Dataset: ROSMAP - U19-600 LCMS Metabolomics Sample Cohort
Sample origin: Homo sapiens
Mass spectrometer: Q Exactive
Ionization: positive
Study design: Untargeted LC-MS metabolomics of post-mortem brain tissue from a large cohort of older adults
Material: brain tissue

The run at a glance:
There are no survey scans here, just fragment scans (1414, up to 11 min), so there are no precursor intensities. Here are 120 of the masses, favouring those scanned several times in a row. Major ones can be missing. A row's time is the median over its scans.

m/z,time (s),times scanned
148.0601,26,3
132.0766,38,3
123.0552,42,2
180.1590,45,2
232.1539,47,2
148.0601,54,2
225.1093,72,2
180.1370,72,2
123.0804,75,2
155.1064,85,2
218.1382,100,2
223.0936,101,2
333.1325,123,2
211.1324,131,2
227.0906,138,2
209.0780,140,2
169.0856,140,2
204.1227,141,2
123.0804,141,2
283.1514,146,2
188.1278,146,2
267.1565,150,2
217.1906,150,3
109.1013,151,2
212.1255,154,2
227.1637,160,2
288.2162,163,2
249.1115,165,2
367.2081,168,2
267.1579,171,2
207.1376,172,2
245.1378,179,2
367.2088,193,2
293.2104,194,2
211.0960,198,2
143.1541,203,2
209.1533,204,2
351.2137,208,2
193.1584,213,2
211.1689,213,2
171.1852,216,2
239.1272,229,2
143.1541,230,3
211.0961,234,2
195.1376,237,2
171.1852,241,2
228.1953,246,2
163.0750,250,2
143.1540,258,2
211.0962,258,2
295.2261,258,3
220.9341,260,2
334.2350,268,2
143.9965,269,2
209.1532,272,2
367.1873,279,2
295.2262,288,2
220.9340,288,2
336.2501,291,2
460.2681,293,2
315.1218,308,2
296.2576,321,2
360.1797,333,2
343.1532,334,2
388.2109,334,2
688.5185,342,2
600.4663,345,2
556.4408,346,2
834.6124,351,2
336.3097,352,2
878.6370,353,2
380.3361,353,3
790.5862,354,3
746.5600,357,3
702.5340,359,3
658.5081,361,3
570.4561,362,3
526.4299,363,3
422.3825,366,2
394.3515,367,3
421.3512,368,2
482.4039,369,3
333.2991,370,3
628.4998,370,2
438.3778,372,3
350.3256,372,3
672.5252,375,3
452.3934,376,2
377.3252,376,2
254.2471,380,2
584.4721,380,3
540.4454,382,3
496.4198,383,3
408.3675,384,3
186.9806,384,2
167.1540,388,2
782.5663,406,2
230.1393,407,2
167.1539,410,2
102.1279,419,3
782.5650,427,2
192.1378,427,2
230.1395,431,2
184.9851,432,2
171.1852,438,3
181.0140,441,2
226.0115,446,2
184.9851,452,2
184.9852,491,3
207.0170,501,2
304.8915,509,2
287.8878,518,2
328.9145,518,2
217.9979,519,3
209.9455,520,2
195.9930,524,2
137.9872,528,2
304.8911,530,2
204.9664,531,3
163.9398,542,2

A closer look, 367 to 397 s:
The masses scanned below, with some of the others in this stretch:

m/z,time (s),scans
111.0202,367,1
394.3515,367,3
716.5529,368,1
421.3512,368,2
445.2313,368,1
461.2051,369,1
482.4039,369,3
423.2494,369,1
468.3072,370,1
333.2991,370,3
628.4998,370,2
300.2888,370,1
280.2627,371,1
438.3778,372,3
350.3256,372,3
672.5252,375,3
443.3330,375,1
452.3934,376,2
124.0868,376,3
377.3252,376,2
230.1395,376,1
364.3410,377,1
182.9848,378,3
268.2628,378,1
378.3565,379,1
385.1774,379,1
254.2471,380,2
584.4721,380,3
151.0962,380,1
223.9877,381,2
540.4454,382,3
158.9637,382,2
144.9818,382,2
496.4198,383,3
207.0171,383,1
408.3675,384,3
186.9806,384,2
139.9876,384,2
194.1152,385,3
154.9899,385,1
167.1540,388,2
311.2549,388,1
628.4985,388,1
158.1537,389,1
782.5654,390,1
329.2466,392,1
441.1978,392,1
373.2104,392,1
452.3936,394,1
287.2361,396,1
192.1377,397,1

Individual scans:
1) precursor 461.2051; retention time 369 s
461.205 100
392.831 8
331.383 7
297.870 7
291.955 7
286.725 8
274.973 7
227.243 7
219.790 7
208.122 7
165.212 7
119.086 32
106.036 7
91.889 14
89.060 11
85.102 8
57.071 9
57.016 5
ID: Composition C20H39KO7P+; not identified further. Another ion of the same compound would help confirm this.

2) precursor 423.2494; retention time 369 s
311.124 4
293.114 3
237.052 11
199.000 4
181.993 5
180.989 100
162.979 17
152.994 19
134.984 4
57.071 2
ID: Tentatively dibutyl 2-dibutoxyphosphorylbutanedioate, CCCCOC(=O)CC(C(=O)OCCCC)P(=O)(OCCCC)OCCCC (C20H39O7P, [M+H]+). Likely class: Organic phosphonic acids and derivatives.
Peaks: 237.052: C8H14O6P+ loss of C12H26O; 180.989: C4H6O6P+; 162.979: C4H4O5P+; 152.994: C3H6O5P+; 134.984: C3H4O4P+
Structure candidates for C20H39O7P [M+H]+, most likely first: dibutyl 2-dibutoxyphosphorylbutanedioate, CCCCOC(=O)CC(C(=O)OCCCC)P(=O)(OCCCC)OCCCC, p=63%; other, p=37%

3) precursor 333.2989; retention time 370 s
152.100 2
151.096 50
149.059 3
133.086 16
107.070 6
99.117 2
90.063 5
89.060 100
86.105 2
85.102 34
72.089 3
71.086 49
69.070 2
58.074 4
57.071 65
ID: [M+H]+ of C19H40O4; a weak lead is 2-[2-(2-tridecoxyethoxy)ethoxy]ethanol, CCCCCCCCCCCCCOCCOCCOCCO or something close to it. Likely class: Organooxygen compounds.
Peaks: 151.096: C6H15O4+ loss of C13H26; 107.070: C4H11O3+; 85.102: C6H13+; 71.086: C5H11+; 57.071: C4H9+

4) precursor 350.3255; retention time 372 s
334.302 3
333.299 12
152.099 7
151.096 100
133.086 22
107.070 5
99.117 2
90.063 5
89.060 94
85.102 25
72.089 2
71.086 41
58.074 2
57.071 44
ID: Appears at about the same time as scan 3, and together they fit one molecule, C19H40O4, as [M+H]+ there and [M+NH4]+ here. [M+NH4]+ of C19H40O4; a weak lead is 2-[2-(2-tridecoxyethoxy)ethoxy]ethanol, CCCCCCCCCCCCCOCCOCCOCCO or something close to it. Likely class: Organooxygen compounds.
Peaks: 151.096: C6H15O4+ loss of C13H29N; 107.070: C4H11O3+; 85.102: C6H13+; 71.086: C5H11+; 57.071: C4H9+

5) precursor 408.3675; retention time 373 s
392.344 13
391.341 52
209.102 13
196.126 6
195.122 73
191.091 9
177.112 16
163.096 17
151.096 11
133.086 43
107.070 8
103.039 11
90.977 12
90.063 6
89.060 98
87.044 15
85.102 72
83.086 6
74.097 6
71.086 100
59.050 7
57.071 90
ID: [M+NH4]+ of C22H46O5; a weak lead is 2-[2-[2-(2-tetradecoxyethoxy)ethoxy]ethoxy]ethanol, CCCCCCCCCCCCCCOCCOCCOCCOCCO or something close to it. Likely class: Organooxygen compounds.
Peaks: 391.341: C22H47O5+ loss of NH3; 195.122: C8H19O5+; 163.096: C7H15O4+; 151.096: C6H15O4+; 107.070: C4H11O3+; 103.039: C4H7O3+; 87.044: C4H7O2+; 85.102: C6H13+; 83.086: C6H11+; 71.086: C5H11+; 59.050: C3H7O+; 57.071: C4H9+
Structure candidates for C22H46O5 [M+NH4]+, most likely first: 2-[2-[2-(2-tetradecoxyethoxy)ethoxy]ethoxy]ethanol, CCCCCCCCCCCCCCOCCOCCOCCOCCO, p=20%; other, p=80%

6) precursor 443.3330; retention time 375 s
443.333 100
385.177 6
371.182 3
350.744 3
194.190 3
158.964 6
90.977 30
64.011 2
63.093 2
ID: Composition C23H48NaO6+; not identified further. Another ion of the same compound would help confirm this.

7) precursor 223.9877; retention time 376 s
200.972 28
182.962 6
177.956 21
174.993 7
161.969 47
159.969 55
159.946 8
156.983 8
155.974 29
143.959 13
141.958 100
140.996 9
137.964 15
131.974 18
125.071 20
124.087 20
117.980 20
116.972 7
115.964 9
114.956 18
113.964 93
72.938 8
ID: Likely inorganic or metal-containing ion.

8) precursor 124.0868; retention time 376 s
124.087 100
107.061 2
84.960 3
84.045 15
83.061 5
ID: Best ion formula, uncertain: C6H10N3+.

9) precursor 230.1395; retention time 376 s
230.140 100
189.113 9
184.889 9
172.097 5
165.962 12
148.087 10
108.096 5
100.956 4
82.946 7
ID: Best ion formula, uncertain: C12H16N5+. This scan alone may not settle the call.

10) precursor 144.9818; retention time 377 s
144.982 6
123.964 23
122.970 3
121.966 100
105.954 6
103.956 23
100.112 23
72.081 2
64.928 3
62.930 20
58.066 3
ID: Likely inorganic or metal-containing ion.

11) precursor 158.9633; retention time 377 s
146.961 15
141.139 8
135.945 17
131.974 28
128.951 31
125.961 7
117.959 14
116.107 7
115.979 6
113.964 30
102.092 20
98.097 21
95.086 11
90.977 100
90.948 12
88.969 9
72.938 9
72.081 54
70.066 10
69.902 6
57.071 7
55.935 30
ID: Likely salt cluster ion.

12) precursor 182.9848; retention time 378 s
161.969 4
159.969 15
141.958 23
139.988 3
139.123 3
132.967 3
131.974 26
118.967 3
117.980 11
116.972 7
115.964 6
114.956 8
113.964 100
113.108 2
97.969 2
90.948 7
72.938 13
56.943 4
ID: Likely inorganic or metal-containing ion.

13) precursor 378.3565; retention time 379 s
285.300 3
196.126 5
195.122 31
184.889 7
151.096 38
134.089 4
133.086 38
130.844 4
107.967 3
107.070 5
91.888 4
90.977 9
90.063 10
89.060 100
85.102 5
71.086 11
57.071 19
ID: Best ion formula, uncertain: C21H48NO4+.
Peaks: 151.096: C6H15O4+; 107.070: C4H11O3+; 85.102: C6H13+; 71.086: C5H11+; 57.071: C4H9+
Structure candidates for C21H44O4 [M+NH4]+, most likely first: 2-[2-(2-pentadecoxyethoxy)ethoxy]ethanol, CCCCCCCCCCCCCCCOCCOCCOCCO, p=47%; other, p=53%

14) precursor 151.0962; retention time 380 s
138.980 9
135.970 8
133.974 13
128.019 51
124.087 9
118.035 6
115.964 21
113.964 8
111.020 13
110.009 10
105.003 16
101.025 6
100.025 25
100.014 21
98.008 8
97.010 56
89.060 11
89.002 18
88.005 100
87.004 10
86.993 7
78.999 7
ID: Best ion formula, uncertain: C6H15O4+. Possibly formed in the source. Some main peaks are unassigned, so the spectrum may be mixed.

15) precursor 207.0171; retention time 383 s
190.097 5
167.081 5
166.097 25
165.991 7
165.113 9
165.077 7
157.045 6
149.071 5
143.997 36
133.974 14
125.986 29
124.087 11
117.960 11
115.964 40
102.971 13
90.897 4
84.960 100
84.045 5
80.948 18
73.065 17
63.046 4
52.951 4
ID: Likely inorganic or metal-containing ion.

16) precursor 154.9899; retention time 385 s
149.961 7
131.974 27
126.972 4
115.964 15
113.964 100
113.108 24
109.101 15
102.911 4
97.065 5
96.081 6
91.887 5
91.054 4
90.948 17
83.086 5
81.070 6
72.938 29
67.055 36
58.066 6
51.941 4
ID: Probably not a sample metabolite as such: iron adduct ion, FeC4H7N2O+.

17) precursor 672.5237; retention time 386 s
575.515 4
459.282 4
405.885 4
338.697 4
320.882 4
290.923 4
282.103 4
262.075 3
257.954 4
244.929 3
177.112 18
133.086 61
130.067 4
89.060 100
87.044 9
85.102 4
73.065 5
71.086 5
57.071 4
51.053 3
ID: Ion C34H74NO11+, likely [M+NH4]+ of C34H70O11; structure open. Likely class: Organooxygen compounds.
Peaks: 177.112: C8H17O4+; 133.086: C6H13O3+; 89.060: C4H9O2+; 87.044: C4H7O2+; 73.065: C4H9O+; 71.086: C5H11+; 57.071: C4H9+
Structure candidates for C34H70O11 [M+NH4]+, most likely first: CCCCCCCCCCCCCCOCCOCCOCCOCCOCCOCCOCCOCCOCCOCCO, p=28%; CCCCCCCCCCCCC(C)OCCOCCOCCOCCOCCOCCOCCOCCOCCOCCO (in silico), p=5%; other, p=67%

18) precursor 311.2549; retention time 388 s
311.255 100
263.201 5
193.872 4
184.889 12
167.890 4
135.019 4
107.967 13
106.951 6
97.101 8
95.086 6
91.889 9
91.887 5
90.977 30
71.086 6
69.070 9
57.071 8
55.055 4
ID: Composition C17H36NaO3+; not identified further. Another ion of the same compound would help confirm this.

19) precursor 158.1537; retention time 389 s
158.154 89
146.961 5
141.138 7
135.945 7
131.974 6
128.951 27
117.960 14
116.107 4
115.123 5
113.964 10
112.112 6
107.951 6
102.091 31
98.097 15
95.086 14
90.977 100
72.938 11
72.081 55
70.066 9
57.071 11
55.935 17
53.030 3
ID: Ion C9H20NO+, likely [M+H]+ of C9H19NO; structure open.

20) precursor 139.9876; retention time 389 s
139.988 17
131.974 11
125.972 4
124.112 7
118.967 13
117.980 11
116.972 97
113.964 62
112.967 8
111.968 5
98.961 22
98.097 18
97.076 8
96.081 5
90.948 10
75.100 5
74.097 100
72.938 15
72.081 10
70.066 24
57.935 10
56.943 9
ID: Likely inorganic or metal-containing ion. This scan alone may not settle the call.

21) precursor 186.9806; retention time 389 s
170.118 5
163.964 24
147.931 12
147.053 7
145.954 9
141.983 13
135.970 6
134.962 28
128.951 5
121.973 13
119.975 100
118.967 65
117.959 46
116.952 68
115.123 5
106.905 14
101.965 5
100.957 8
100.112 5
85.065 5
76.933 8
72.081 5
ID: Likely inorganic or metal-containing ion.

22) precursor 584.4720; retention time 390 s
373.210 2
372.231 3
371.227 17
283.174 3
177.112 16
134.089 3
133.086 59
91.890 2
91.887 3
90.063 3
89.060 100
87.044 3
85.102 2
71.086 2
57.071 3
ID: [M+NH4]+ of C30H62O9; a weak lead is CCCCCCCCCCCCCCOCCOCCOCCOCCOCCOCCOCCOCCO or something close to it. Likely class: Organooxygen compounds.
Peaks: 371.227: C16H35O9+; 177.112: C8H17O4+; 133.086: C6H13O3+; 89.060: C4H9O2+

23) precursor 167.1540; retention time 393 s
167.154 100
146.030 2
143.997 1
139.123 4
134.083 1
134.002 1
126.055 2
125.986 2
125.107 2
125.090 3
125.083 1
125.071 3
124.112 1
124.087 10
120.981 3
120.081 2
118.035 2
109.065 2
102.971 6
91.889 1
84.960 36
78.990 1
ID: Likely inorganic or metal-containing ion. This scan alone may not settle the call.

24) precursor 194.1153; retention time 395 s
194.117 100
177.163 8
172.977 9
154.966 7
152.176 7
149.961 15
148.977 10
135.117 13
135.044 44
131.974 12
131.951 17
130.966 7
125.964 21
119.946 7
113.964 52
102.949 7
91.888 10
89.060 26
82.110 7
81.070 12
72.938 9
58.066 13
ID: Low-mass fragments fit 135.117 C10H15+, 89.060 C4H9O2+, 81.070 C6H9+. Often a marker: 89.060 (polyethylene glycol unit); isomers are possible.

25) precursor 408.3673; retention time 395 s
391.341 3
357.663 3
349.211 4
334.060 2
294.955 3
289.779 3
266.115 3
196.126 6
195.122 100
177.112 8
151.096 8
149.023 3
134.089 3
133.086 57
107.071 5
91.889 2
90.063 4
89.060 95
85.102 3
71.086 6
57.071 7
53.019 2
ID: [M+NH4]+ of C22H46O5; a weak lead is 2-[2-[2-(2-tetradecoxyethoxy)ethoxy]ethoxy]ethanol, CCCCCCCCCCCCCCOCCOCCOCCOCCO or something close to it. Likely class: Organooxygen compounds.
Peaks: 195.122: C8H19O5+; 151.096: C6H15O4+; 107.071: C4H11O3+; 71.086: C5H11+; 57.071: C4H9+

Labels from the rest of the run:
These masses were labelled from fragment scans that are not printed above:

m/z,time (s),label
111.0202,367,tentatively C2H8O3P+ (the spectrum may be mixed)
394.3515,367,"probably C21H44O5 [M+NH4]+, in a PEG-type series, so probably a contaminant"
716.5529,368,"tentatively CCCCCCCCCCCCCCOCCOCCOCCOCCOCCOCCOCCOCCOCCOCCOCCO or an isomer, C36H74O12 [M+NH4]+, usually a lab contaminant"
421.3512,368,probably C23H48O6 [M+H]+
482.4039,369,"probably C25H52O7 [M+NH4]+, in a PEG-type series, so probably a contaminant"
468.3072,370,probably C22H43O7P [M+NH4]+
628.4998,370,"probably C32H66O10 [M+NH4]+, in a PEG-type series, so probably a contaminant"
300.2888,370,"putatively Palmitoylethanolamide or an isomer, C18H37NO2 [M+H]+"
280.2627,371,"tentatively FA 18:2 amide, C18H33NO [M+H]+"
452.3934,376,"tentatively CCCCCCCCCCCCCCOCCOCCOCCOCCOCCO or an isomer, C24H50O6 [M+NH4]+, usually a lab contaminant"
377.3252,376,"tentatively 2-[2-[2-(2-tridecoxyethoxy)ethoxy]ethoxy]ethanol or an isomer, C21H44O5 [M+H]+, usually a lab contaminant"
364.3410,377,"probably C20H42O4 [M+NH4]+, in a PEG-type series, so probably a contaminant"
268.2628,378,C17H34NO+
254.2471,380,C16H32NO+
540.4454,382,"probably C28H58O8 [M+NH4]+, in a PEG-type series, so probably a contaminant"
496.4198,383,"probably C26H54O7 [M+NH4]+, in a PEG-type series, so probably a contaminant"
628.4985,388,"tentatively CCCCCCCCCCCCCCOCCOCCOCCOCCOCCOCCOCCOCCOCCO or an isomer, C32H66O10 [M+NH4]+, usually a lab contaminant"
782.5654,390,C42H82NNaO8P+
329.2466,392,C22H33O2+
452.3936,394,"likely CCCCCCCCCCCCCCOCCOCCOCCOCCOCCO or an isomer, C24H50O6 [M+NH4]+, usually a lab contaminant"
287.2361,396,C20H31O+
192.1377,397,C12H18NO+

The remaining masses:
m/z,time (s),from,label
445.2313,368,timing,"probably [M+Na]+ of the molecule that gives 423.2494 (tentatively dibutyl 2-dibutoxyphosphorylbutanedioate), usually a lab contaminant"
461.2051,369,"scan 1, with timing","probably [M+K]+ of the molecule that gives 423.2494 (tentatively dibutyl 2-dibutoxyphosphorylbutanedioate), usually a lab contaminant"
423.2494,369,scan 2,"tentatively dibutyl 2-dibutoxyphosphorylbutanedioate, C20H39O7P [M+H]+, usually a lab contaminant"
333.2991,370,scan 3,"tentatively 2-[2-(2-tridecoxyethoxy)ethoxy]ethanol or an isomer, C19H40O4 [M+H]+, usually a lab contaminant"
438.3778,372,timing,probably [M+NH4]+ of the molecule that gives 421.3512 (C23H48O6)
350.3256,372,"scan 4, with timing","probably [M+NH4]+ of the molecule that gives 333.2991 (tentatively 2-[2-(2-tridecoxyethoxy)ethoxy]ethanol or an isomer), usually a lab contaminant"
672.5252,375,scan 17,"probably C34H70O11 [M+NH4]+, in a PEG-type series, so probably a contaminant"
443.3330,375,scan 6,probably C23H48NaO6+
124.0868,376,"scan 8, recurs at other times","tentatively C6H10N3+ (perhaps background, or a peak's tail)"
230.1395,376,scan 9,tentatively C12H16N5+
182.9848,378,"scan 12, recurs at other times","probably an inorganic or metal-containing ion (perhaps background, or a peak's tail)"
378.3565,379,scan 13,tentatively C21H48NO4+
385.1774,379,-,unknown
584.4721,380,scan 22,"tentatively CCCCCCCCCCCCCCOCCOCCOCCOCCOCCOCCOCCOCCO or an isomer, C30H62O9 [M+NH4]+, usually a lab contaminant"
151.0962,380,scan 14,tentatively C6H15O4+ (the spectrum may be mixed)
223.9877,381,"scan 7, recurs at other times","probably an inorganic or metal-containing ion (perhaps background, or a peak's tail)"
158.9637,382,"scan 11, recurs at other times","probably a salt cluster ion (perhaps background, or a peak's tail)"
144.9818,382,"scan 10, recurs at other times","probably an inorganic or metal-containing ion (perhaps background, or a peak's tail)"
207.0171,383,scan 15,probably an inorganic or metal-containing ion
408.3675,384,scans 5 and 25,"tentatively 2-[2-[2-(2-tetradecoxyethoxy)ethoxy]ethoxy]ethanol or an isomer, C22H46O5 [M+NH4]+, usually a lab contaminant"
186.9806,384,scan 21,probably an inorganic or metal-containing ion
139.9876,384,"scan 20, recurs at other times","probably an inorganic or metal-containing ion (perhaps background, or a peak's tail)"
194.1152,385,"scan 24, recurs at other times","unknown (perhaps background, or a peak's tail)"
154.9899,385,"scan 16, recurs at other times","probably an iron adduct ion (perhaps background, or a peak's tail)"
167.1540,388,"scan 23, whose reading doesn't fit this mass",unknown
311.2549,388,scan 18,probably C17H36NaO3+
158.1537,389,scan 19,probably C9H19NO [M+H]+
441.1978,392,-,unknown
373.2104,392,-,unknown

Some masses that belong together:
- At 368 s, 2 masses probably come from one molecule, C23H48O6: 421.3512 [M+H]+ and 438.3778 [M+NH4]+.
- At 369 s, 3 masses probably come from one molecule, tentatively dibutyl 2-dibutoxyphosphorylbutanedioate (C20H39O7P), usually a lab contaminant: 423.2494 [M+H]+, 445.2313 [M+Na]+ and 461.2051 [M+K]+.
- At 370 s, 2 masses probably come from one molecule, tentatively 2-[2-(2-tridecoxyethoxy)ethoxy]ethanol or an isomer (C19H40O4), usually a lab contaminant: 333.2991 [M+H]+ and 350.3256 [M+NH4]+.